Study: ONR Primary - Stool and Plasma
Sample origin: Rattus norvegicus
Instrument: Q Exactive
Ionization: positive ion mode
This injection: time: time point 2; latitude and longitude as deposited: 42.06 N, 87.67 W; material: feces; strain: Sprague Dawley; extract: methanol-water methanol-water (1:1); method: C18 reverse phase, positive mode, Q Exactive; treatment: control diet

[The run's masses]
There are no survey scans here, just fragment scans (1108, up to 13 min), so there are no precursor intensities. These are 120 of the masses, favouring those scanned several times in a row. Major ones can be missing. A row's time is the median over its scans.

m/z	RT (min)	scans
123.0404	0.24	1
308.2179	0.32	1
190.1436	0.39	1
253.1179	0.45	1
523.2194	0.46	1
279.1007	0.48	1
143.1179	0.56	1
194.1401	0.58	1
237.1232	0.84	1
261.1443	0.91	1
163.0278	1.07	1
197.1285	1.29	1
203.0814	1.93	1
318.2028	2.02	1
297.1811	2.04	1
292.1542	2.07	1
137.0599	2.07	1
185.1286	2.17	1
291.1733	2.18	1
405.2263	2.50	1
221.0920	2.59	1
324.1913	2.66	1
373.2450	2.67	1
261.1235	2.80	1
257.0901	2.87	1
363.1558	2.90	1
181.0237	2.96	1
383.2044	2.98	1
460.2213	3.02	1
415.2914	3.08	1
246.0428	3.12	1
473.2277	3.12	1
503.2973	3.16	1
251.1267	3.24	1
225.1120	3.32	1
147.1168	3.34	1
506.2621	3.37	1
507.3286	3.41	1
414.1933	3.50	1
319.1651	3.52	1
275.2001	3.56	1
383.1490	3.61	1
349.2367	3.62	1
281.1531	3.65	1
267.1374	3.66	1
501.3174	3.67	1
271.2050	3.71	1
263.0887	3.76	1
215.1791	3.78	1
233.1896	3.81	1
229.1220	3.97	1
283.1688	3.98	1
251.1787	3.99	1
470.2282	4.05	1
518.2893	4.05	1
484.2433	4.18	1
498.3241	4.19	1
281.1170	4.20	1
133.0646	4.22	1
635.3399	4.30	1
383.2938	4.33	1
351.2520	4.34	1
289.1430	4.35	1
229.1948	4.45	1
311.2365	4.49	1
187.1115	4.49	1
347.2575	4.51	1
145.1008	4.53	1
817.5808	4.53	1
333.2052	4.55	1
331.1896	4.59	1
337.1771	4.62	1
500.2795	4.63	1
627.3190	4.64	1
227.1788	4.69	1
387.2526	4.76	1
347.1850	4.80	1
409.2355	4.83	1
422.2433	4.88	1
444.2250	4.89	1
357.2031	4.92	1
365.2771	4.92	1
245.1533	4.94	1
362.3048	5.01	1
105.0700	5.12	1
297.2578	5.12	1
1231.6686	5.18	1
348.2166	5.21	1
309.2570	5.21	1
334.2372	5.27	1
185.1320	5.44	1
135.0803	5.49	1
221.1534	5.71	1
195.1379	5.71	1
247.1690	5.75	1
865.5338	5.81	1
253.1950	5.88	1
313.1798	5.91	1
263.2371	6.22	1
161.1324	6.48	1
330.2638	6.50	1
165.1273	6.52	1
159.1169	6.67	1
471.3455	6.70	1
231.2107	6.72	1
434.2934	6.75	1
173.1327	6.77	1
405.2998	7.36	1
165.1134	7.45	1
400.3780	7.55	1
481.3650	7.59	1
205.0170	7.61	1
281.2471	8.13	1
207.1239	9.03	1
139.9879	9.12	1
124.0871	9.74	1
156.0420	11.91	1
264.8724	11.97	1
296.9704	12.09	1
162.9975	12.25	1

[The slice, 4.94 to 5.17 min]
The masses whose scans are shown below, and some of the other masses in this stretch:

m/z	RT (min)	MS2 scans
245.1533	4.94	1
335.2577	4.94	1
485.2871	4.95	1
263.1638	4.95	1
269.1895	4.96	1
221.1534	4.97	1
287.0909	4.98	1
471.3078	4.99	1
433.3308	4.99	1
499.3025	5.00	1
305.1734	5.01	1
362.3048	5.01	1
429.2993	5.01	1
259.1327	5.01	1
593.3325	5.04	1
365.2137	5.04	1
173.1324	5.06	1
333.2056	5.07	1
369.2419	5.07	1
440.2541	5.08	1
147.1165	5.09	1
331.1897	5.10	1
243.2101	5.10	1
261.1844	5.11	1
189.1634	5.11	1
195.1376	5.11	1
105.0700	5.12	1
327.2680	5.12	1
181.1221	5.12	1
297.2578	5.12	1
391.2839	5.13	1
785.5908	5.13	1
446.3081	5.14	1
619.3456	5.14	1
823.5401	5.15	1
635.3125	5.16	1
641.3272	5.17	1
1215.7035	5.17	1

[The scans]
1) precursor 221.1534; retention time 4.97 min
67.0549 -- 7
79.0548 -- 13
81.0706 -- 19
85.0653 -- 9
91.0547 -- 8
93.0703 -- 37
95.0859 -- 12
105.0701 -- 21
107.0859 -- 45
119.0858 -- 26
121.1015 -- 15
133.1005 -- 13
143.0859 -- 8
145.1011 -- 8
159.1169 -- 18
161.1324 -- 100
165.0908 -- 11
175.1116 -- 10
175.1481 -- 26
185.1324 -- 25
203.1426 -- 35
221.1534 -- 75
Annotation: The ion is C14H21O2+. Estimated probability 1.00.
Fragment ions:
  67.0549: C5H7+
  79.0548: C6H7+
  81.0706: C6H9+
  85.0653: C5H9O+
  91.0547: C7H7+
  93.0703: C7H9+
  95.0859: C7H11+
  105.0701: C8H9+
  107.0859: C8H11+
  119.0858: C9H11+
  121.1015: C9H13+
  133.1005: C10H13+
  143.0859: C11H11+
  145.1011: C11H13+
  159.1169: C12H15+
  161.1324: C12H17+
  165.0908: C10H13O2+
  175.1116: C12H15O+
  175.1481: C13H19+
  185.1324: C14H17+
  203.1426: C14H19O+
  221.1534: C14H21O2+ precursor

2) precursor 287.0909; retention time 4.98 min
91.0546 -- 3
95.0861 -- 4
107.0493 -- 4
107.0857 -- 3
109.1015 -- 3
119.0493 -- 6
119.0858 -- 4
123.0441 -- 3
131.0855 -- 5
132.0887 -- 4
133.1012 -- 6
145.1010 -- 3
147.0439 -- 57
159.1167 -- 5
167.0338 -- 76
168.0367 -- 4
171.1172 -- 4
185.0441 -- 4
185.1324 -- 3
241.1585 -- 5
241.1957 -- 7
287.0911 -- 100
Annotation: Tentative: Sakuranetin (C16H14O5, [M+H]+), c1c(OC)cc(O)c2c1OC(c1ccc(O)cc1)CC2=O, or a close isomer. (Phenylpropanoids and polyketides > Flavonoids).
Fragment ions:
  91.0546: C7H7+
  119.0493: C8H7O+
  123.0441: C7H7O2+
  147.0439: C9H7O2+
  167.0338: C8H7O4+
  287.0911: C16H15O5+ precursor

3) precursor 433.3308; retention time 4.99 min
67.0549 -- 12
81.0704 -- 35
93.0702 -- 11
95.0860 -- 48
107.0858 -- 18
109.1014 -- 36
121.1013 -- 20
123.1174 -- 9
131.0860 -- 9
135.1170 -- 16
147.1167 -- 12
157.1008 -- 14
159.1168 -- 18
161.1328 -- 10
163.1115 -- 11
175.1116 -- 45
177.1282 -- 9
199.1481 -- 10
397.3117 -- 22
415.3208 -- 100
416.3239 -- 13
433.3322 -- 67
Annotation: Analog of 7-Oxocholesterol (CC(C)CCCC(C)C1CCC2C3C(=O)C=C4CC(O)CCC4(C)C3CCC12C); mass difference +31.9898, +O2. Formula C27H44O4, [M+H]+. Most simply two more oxygens, position undetermined. The link is tentative.
Fragment ions:
  67.0549: C5H7+
  81.0704: C6H9+
  93.0702: C7H9+
  95.0860: C7H11+
  107.0858: C8H11+
  109.1014: C8H13+
  121.1013: C9H13+
  123.1174: C9H15+
  131.0860: C10H11+
  135.1170: C10H15+
  147.1167: C11H15+
  157.1008: C12H13+
  159.1168: C12H15+
  163.1115: C11H15O+
  175.1116: C12H15O+
  177.1282: C12H17O+
  199.1481: C15H19+
  397.3117: C27H41O2+
  415.3208: C27H43O3+
  433.3322: C27H45O4+ precursor

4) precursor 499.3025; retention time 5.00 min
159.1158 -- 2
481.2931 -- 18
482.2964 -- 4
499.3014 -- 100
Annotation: Likely formula C28H44O6 ([M+Na]+, ion C28H44NaO6+). Estimated probability 0.98. Likely class: Steroids and steroid derivatives.
Ranked candidates for C28H44O6 [M+Na]+:
  CC(C)C(C)C1OC1C(C)(O)C1CCC2(O)C3=CC(=O)C4CC(O)C(O)CC4(C)C3CCC12C 7%
  CC(CCC(=O)OCC#CCO)C1CCC2C3C(O)CC4CC(O)CCC4(C)C3CC(O)C12C 3%
  other 90%
Fragment ions:
  481.2931: C28H42NaO5+
  499.3014: C28H44NaO6+ precursor

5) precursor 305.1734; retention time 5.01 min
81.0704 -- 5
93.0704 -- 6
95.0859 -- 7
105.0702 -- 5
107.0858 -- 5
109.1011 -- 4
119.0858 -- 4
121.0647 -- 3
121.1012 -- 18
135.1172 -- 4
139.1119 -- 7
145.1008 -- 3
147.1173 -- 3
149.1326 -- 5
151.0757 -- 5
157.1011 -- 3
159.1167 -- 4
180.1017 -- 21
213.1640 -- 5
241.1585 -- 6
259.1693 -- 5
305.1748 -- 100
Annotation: Tentative composition C18H25O4+. Estimated probability 0.74.
Fragment ions:
  81.0704: C6H9+
  93.0704: C7H9+
  95.0859: C7H11+
  105.0702: C8H9+
  107.0858: C8H11+
  109.1011: C8H13+
  119.0858: C9H11+
  121.0647: C8H9O+
  121.1012: C9H13+
  135.1172: C10H15+
  139.1119: C9H15O+
  145.1008: C11H13+
  147.1173: C11H15+
  149.1326: C11H17+
  151.0757: C9H11O2+
  157.1011: C12H13+
  159.1167: C12H15+
  213.1640: C16H21+
  241.1585: C17H21O+
  259.1693: C17H23O2+
  305.1748: C18H25O4+ precursor

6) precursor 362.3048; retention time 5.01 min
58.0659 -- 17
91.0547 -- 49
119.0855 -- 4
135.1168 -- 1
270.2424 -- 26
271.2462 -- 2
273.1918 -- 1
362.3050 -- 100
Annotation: [M]+ of C23H40NO2; probably C[N+](C)(CCCCCCCCCCCCCC(=O)O)Cc1ccccc1 or a near isomer. Estimated probability 0.77.
Fragment ions:
  58.0659: C3H8N+
  91.0547: C7H7+
  119.0855: C9H11+
  270.2424: C16H32NO2+
  362.3050: C23H40NO2+ precursor

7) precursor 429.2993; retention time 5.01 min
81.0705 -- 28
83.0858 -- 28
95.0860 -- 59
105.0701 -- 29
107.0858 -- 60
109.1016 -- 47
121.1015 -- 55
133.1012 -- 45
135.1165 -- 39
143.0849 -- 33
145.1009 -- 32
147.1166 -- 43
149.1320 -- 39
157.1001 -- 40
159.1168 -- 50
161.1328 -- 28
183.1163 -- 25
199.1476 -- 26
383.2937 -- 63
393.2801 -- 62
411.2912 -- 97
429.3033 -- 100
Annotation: The ion is C27H41O4+. Estimated probability 0.99.
Fragment ions:
  81.0705: C6H9+
  83.0858: C6H11+
  95.0860: C7H11+
  105.0701: C8H9+
  107.0858: C8H11+
  109.1016: C8H13+
  121.1015: C9H13+
  133.1012: C10H13+
  135.1165: C10H15+
  143.0849: C11H11+
  145.1009: C11H13+
  147.1166: C11H15+
  149.1320: C11H17+
  159.1168: C12H15+
  161.1328: C12H17+
  183.1163: C14H15+
  199.1476: C15H19+
  383.2937: C26H39O2+
  393.2801: C27H37O2+
  411.2912: C27H39O3+
  429.3033: C27H41O4+ precursor

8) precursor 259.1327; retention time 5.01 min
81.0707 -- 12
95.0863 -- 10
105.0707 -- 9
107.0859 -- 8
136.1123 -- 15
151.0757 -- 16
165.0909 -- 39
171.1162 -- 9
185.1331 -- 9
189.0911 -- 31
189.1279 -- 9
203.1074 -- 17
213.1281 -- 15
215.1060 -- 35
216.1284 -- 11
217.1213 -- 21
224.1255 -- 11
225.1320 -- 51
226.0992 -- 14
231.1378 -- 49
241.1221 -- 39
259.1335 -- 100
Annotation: The ion is C16H19O3+. Estimated probability 1.00.
Ranked candidates for C16H20O4 [M+H-H2O]+:
  CC(=CCC1=C(C)C(=O)C(C)=C(C)C1=O)CCC(=O)O 22%
  Cc1c(C)c(O)c(C=CC2(C)CCC(=O)O2)c(C)c1O 14%
  other 64%
Fragment ions:
  81.0707: C6H9+
  95.0863: C7H11+
  105.0707: C8H9+
  107.0859: C8H11+
  151.0757: C9H11O2+
  165.0909: C10H13O2+
  171.1162: C13H15+
  185.1331: C14H17+
  189.0911: C12H13O2+
  189.1279: C13H17O+
  203.1074: C13H15O2+
  213.1281: C15H17O+
  215.1060: C14H15O2+
  226.0992: C15H14O2+•
  231.1378: C15H19O2+
  241.1221: C16H17O2+
  259.1335: C16H19O3+ precursor

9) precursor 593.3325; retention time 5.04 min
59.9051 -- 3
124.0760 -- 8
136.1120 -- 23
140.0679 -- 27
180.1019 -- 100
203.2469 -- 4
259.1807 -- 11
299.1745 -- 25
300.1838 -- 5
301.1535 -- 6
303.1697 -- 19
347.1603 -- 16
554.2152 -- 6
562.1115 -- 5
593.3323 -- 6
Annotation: [M+H]+ of C33H44N4O6; best candidate, uncertain: Urobilinogen, CCC1=C(C)C(Cc2[nH]c(Cc3[nH]c(CC4NC(=O)C(C)=C4CC)c(C)c3CCC(=O)O)c(CCC(=O)O)c2C)NC1=O. Estimated probability 0.59. Likely class: Tetrapyrroles and derivatives.
Ranked candidates for C33H44N4O6 [M+H]+:
  Urobilinogen, CCC1=C(C)C(Cc2[nH]c(Cc3[nH]c(CC4NC(=O)C(C)=C4CC)c(C)c3CCC(=O)O)c(CCC(=O)O)c2C)NC1=O 59%
  CCC1=C(C)C(Cc2[nH]c(Cc3[nH]c(CC4NC(=O)C(CC)=C4C)c(C)c3CCC(=O)O)c(CCC(=O)O)c2C)NC1=O 8%
  other 33%
Fragment ions:
  124.0760: C7H10NO+
  136.1120: C9H14N+
  180.1019: C10H14NO2+
  259.1807: C16H23N2O+
  299.1745: C18H23N2O2+
  303.1697: C17H23N2O3+
  347.1603: C18H23N2O5+
  593.3323: C33H45N4O6+ precursor

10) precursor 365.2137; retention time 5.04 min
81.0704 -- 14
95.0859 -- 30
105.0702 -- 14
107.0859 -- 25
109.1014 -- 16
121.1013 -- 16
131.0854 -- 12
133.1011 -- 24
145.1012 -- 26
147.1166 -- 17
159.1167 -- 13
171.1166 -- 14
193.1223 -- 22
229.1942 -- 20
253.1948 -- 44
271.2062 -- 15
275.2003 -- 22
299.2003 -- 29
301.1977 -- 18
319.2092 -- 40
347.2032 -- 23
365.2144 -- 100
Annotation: Precursor ion composition C21H33O3S+; no structure assigned.
Fragment ions:
  81.0704: C6H9+
  95.0859: C7H11+
  105.0702: C8H9+
  107.0859: C8H11+
  109.1014: C8H13+
  121.1013: C9H13+
  131.0854: C10H11+
  133.1011: C10H13+
  145.1012: C11H13+
  147.1166: C11H15+
  159.1167: C12H15+
  171.1166: C13H15+
  193.1223: C12H17O2+
  253.1948: C19H25+
  271.2062: C19H27O+
  275.2003: C18H27O2+
  299.2003: C20H27O2+
  301.1977: C20H29S+
  319.2092: C20H31OS+
  347.2032: C21H31O2S+
  365.2144: C21H33O3S+ precursor

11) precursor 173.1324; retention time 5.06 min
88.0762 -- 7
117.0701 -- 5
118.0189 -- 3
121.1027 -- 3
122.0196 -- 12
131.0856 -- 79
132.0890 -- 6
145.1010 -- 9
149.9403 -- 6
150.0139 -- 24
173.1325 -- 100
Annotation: The ion is C13H17+. Estimated probability 0.95.
Ranked candidates for C13H18O [M+H-H2O]+:
  1,4,4-trimethyl-2,3-dihydronaphthalen-1-ol, CC1(C)CCC(C)(O)c2ccccc21 4%
  2-(5,6,7,8-tetrahydronaphthalen-2-yl)propan-2-ol, CC(C)(O)c1ccc2c(c1)CCCC2 4%
  2-(5,6,7,8-tetrahydronaphthalen-1-yl)propan-2-ol, CC(C)(O)c1cccc2c1CCCC2 3%
  other 89%
Fragment ions:
  117.0701: C9H9+
  131.0856: C10H11+
  145.1010: C11H13+
  173.1325: C13H17+ precursor

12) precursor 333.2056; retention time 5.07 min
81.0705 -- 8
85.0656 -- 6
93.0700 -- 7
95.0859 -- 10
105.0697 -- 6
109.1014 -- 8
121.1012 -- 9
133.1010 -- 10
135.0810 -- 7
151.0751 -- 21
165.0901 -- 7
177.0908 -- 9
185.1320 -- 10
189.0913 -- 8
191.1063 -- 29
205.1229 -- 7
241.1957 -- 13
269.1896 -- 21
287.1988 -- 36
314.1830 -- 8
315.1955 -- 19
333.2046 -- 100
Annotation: Likely formula C20H28O4 ([M+H]+, ion C20H29O4+). Estimated probability 0.85.
Ranked candidates for C20H28O4 [M+H]+:
  7'-carboxy-gamma-tocotrienol, CC(=CCCC1(C)CCc2cc(O)c(C)c(C)c2O1)CCC(=O)O 39%
  CCOC(=O)C(C)=CCCC1(C)CCc2cc(O)c(C)c(C)c2O1 11%
  other 50%
Fragment ions:
  81.0705: C6H9+
  85.0656: C5H9O+
  93.0700: C7H9+
  95.0859: C7H11+
  105.0697: C8H9+
  109.1014: C8H13+
  121.1012: C9H13+
  133.1010: C10H13+
  135.0810: C9H11O+
  151.0751: C9H11O2+
  177.0908: C11H13O2+
  185.1320: C14H17+
  189.0913: C12H13O2+
  191.1063: C12H15O2+
  205.1229: C13H17O2+
  241.1957: C18H25+
  269.1896: C19H25O+
  315.1955: C20H27O3+
  333.2046: C20H29O4+ precursor

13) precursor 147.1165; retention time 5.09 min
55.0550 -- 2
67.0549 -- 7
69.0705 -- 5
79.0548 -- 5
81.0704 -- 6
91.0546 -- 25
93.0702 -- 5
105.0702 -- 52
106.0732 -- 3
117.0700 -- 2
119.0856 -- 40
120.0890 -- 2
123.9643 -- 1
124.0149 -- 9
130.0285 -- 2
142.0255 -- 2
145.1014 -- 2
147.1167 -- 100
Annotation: The ion is C11H15+. Estimated probability 1.00.
Fragment ions:
  55.0550: C4H7+
  67.0549: C5H7+
  69.0705: C5H9+
  79.0548: C6H7+
  81.0704: C6H9+
  91.0546: C7H7+
  93.0702: C7H9+
  105.0702: C8H9+
  119.0856: C9H11+
  147.1167: C11H15+ precursor

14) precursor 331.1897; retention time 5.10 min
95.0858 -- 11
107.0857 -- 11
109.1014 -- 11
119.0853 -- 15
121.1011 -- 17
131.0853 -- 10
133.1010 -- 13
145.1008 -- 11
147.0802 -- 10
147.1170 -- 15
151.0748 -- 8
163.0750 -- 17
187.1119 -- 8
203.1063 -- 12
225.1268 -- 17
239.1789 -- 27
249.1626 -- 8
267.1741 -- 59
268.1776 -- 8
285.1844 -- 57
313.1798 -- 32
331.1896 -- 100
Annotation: The ion is C20H27O4+. Estimated probability 1.00.
Fragment ions:
  95.0858: C7H11+
  107.0857: C8H11+
  109.1014: C8H13+
  119.0853: C9H11+
  121.1011: C9H13+
  131.0853: C10H11+
  133.1010: C10H13+
  145.1008: C11H13+
  147.0802: C10H11O+
  147.1170: C11H15+
  151.0748: C9H11O2+
  163.0750: C10H11O2+
  187.1119: C13H15O+
  203.1063: C13H15O2+
  225.1268: C16H17O+
  239.1789: C18H23+
  267.1741: C19H23O+
  285.1844: C19H25O2+
  313.1798: C20H25O3+
  331.1896: C20H27O4+ precursor

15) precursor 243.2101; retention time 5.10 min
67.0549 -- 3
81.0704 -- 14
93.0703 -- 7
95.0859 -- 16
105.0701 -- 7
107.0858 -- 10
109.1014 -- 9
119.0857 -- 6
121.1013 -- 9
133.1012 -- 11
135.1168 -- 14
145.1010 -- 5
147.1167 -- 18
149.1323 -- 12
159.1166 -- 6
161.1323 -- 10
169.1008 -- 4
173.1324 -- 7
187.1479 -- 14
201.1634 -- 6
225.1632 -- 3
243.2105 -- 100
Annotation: The ion is C18H27+. Estimated probability 1.00.
Fragment ions:
  67.0549: C5H7+
  81.0704: C6H9+
  93.0703: C7H9+
  95.0859: C7H11+
  105.0701: C8H9+
  107.0858: C8H11+
  109.1014: C8H13+
  119.0857: C9H11+
  121.1013: C9H13+
  133.1012: C10H13+
  135.1168: C10H15+
  145.1010: C11H13+
  147.1167: C11H15+
  149.1323: C11H17+
  159.1166: C12H15+
  161.1323: C12H17+
  173.1324: C13H17+
  187.1479: C14H19+
  201.1634: C15H21+
  243.2105: C18H27+ precursor

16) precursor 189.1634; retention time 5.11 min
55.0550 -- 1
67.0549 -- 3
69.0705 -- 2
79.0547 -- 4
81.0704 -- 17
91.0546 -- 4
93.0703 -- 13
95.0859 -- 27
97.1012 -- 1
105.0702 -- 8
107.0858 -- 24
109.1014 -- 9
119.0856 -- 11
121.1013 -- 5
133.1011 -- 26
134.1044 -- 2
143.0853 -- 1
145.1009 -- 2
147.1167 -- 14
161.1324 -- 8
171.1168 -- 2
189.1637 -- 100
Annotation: The ion is C14H21+. Estimated probability 1.00.
Fragment ions:
  55.0550: C4H7+
  67.0549: C5H7+
  69.0705: C5H9+
  79.0547: C6H7+
  81.0704: C6H9+
  91.0546: C7H7+
  93.0703: C7H9+
  95.0859: C7H11+
  97.1012: C7H13+
  105.0702: C8H9+
  107.0858: C8H11+
  109.1014: C8H13+
  119.0856: C9H11+
  121.1013: C9H13+
  133.1011: C10H13+
  145.1009: C11H13+
  147.1167: C11H15+
  161.1324: C12H17+
  189.1637: C14H21+ precursor

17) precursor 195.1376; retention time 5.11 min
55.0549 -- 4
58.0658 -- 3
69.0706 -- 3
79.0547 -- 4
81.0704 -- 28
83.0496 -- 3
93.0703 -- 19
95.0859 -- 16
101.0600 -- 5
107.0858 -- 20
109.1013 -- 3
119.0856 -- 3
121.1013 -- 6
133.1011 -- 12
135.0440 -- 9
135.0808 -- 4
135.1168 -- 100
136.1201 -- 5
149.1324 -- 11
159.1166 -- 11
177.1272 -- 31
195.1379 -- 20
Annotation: The ion is C12H19O2+. Estimated probability 1.00.
Fragment ions:
  55.0549: C4H7+
  81.0704: C6H9+
  93.0703: C7H9+
  95.0859: C7H11+
  101.0600: C5H9O2+
  107.0858: C8H11+
  121.1013: C9H13+
  133.1011: C10H13+
  135.0808: C9H11O+
  135.1168: C10H15+
  149.1324: C11H17+
  159.1166: C12H15+
  177.1272: C12H17O+
  195.1379: C12H19O2+ precursor

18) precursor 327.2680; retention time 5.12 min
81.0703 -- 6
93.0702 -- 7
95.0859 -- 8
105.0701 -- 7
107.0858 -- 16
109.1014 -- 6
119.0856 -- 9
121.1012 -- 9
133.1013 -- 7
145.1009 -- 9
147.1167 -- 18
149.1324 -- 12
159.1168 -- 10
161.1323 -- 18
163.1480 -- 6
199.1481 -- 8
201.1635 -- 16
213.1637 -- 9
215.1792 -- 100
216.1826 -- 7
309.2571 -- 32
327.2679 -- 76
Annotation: The ion is C23H35O+. Estimated probability 1.00.
Fragment ions:
  81.0703: C6H9+
  93.0702: C7H9+
  95.0859: C7H11+
  105.0701: C8H9+
  107.0858: C8H11+
  109.1014: C8H13+
  119.0856: C9H11+
  121.1012: C9H13+
  133.1013: C10H13+
  145.1009: C11H13+
  147.1167: C11H15+
  149.1324: C11H17+
  159.1168: C12H15+
  161.1323: C12H17+
  163.1480: C12H19+
  199.1481: C15H19+
  201.1635: C15H21+
  213.1637: C16H21+
  215.1792: C16H23+
  309.2571: C23H33+
  327.2679: C23H35O+ precursor

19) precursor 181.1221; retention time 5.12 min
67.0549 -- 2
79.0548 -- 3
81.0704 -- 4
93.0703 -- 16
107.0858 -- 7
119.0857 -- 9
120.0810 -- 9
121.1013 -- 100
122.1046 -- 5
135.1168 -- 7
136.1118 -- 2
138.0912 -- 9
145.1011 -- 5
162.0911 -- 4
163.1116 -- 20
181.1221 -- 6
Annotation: Likely formula C11H16O2 ([M+H]+, ion C11H17O2+). Estimated probability 0.89.
Fragment ions:
  93.0703: C7H9+
  107.0858: C8H11+
  119.0857: C9H11+
  121.1013: C9H13+
  135.1168: C10H15+
  145.1011: C11H13+
  163.1116: C11H15O+
  181.1221: C11H17O2+ precursor

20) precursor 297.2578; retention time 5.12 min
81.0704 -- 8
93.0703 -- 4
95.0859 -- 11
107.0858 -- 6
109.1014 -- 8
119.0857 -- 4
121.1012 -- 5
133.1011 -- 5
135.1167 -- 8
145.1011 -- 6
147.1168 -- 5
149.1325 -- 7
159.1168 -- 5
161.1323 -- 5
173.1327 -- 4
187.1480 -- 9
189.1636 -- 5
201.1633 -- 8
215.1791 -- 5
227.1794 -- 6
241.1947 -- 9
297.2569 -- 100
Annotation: The ion is C22H33+. Estimated probability 0.94.
Fragment ions:
  81.0704: C6H9+
  93.0703: C7H9+
  95.0859: C7H11+
  107.0858: C8H11+
  109.1014: C8H13+
  119.0857: C9H11+
  121.1012: C9H13+
  133.1011: C10H13+
  135.1167: C10H15+
  145.1011: C11H13+
  147.1168: C11H15+
  149.1325: C11H17+
  159.1168: C12H15+
  161.1323: C12H17+
  173.1327: C13H17+
  187.1480: C14H19+
  189.1636: C14H21+
  201.1633: C15H21+
  215.1791: C16H23+
  227.1794: C17H23+
  241.1947: C18H25+
  297.2569: C22H33+ precursor

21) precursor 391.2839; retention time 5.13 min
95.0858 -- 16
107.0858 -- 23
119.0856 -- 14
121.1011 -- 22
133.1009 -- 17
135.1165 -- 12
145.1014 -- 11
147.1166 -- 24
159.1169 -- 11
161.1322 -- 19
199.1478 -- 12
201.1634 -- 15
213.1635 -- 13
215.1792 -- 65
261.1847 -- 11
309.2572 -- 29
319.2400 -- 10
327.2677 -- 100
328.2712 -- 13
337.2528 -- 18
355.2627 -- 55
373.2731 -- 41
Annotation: [M+H]+, C24H38O4, CC(CCC(=O)O)C1CCC2C3CCC4CC(O)CCC4(C)C3CC(=O)C12C, 12-Ketolithocholic acid [level 2]. Compound class: Steroids and steroid derivatives.
Fragment ions:
  95.0858: C7H11+
  107.0858: C8H11+
  119.0856: C9H11+
  121.1011: C9H13+
  133.1009: C10H13+
  135.1165: C10H15+
  145.1014: C11H13+
  147.1166: C11H15+
  159.1169: C12H15+
  161.1322: C12H17+
  199.1478: C15H19+
  201.1634: C15H21+
  213.1635: C16H21+
  215.1792: C16H23+
  261.1847: C17H25O2+
  309.2572: C23H33+
  327.2677: C23H35O+
  337.2528: C24H33O+
  355.2627: C24H35O2+
  373.2731: C24H37O3+

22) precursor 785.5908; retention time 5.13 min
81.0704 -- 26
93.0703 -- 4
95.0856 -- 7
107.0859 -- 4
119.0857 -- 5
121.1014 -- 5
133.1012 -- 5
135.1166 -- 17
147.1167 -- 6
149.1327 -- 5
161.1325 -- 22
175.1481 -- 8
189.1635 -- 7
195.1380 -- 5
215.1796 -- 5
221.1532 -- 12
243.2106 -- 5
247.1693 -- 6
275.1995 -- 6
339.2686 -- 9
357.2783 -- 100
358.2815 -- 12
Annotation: The ion is C48H81O8+. Estimated probability 1.00. Likely class: Steroids and steroid derivatives.
Fragment ions:
  81.0704: C6H9+
  93.0703: C7H9+
  95.0856: C7H11+
  107.0859: C8H11+
  119.0857: C9H11+
  121.1014: C9H13+
  133.1012: C10H13+
  135.1166: C10H15+
  147.1167: C11H15+
  149.1327: C11H17+
  161.1325: C12H17+
  175.1481: C13H19+
  189.1635: C14H21+
  195.1380: C12H19O2+
  215.1796: C16H23+
  221.1532: C14H21O2+
  243.2106: C18H27+
  247.1693: C16H23O2+
  339.2686: C24H35O+
  357.2783: C24H37O2+

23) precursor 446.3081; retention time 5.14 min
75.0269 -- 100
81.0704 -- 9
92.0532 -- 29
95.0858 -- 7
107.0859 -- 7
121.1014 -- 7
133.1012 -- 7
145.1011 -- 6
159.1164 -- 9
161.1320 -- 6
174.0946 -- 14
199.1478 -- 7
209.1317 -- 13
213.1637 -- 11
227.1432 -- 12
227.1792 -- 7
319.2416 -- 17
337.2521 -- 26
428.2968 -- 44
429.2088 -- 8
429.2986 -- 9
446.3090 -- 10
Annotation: [M+H-2H2O]+ of C27H47NO4S; best candidate, uncertain: CSCCNC(=O)CCC(C)C1CCC2C3C(O)CC4CC(O)CCC4(C)C3CC(O)C12C. Estimated probability 0.67.
Ranked candidates for C27H47NO4S [M+H-2H2O]+:
  CSCCNC(=O)CCC(C)C1CCC2C3C(O)CC4CC(O)CCC4(C)C3CC(O)C12C 67%
  other 33%
Fragment ions:
  75.0269: C3H7S+
  81.0704: C6H9+
  92.0532: C3H10NS+
  95.0858: C7H11+
  107.0859: C8H11+
  121.1014: C9H13+
  133.1012: C10H13+
  145.1011: C11H13+
  159.1164: C12H15+
  161.1320: C12H17+
  174.0946: C8H16NOS+
  199.1478: C15H19+
  209.1317: C16H17+
  213.1637: C16H21+
  227.1432: C16H19O+
  227.1792: C17H23+
  319.2416: C24H31+
  337.2521: C24H33O+
  428.2968: C27H42NOS+
  446.3090: C27H44NO2S+ precursor

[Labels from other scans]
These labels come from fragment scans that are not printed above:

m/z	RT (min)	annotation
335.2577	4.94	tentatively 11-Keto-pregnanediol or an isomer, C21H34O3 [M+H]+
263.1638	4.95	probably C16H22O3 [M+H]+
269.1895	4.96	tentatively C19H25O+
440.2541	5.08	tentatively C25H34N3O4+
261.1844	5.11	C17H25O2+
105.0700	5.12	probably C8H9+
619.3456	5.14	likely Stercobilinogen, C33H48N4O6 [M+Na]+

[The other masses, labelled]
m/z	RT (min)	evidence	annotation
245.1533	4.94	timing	probably [M+H-H2O]+ of the molecule that gives 263.1638 (C16H22O3)
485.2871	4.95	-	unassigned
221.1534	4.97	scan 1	C14H21O2+
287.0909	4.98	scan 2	tentatively Sakuranetin or an isomer, C16H14O5 [M+H]+
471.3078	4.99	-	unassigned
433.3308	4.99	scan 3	probably C27H44O4 [M+H]+
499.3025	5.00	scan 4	probably C28H44O6 [M+Na]+
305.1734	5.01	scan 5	tentatively C18H25O4+
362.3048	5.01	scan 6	likely C[N+](C)(CCCCCCCCCCCCCC(=O)O)Cc1ccccc1 or an isomer, C23H40NO2 [M]+
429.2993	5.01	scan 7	C27H41O4+
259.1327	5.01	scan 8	C16H19O3+
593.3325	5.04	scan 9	tentatively Urobilinogen, C33H44N4O6 [M+H]+
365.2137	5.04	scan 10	C21H33O3S+
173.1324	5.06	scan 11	C13H17+
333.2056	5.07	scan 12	probably C20H28O4 [M+H]+
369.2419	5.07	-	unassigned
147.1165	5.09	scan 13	C11H15+
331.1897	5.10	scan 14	C20H27O4+
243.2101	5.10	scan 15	C18H27+
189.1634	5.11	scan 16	C14H21+
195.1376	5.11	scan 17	C12H19O2+
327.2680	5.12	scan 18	C23H35O+
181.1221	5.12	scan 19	probably C11H16O2 [M+H]+
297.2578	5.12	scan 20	C22H33+
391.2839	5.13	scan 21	putatively 12-Ketolithocholic acid, C24H38O4 [M+H]+
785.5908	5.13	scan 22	C48H81O8+
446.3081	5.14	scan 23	tentatively CSCCNC(=O)CCC(C)C1CCC2C3C(O)CC4CC(O)CCC4(C)C3CC(O)C12C, C27H47NO4S [M+H-2H2O]+
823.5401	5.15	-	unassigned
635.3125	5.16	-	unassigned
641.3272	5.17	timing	probably [M+2Na-H]+ of the molecule that gives 619.3456 (likely Stercobilinogen)
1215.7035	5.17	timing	probably [2M+Na]+ of the molecule that gives 619.3456 (likely Stercobilinogen)

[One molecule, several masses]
- At 4.95 min, 2 masses probably come from one molecule, C16H22O3: 263.1638 [M+H]+ and 245.1533 [M+H-H2O]+.
- At 5.14 min, 3 masses probably come from one molecule, likely Stercobilinogen (C33H48N4O6): 619.3456 [M+Na]+, 641.3272 [M+2Na-H]+ and 1215.7035 [2M+Na]+.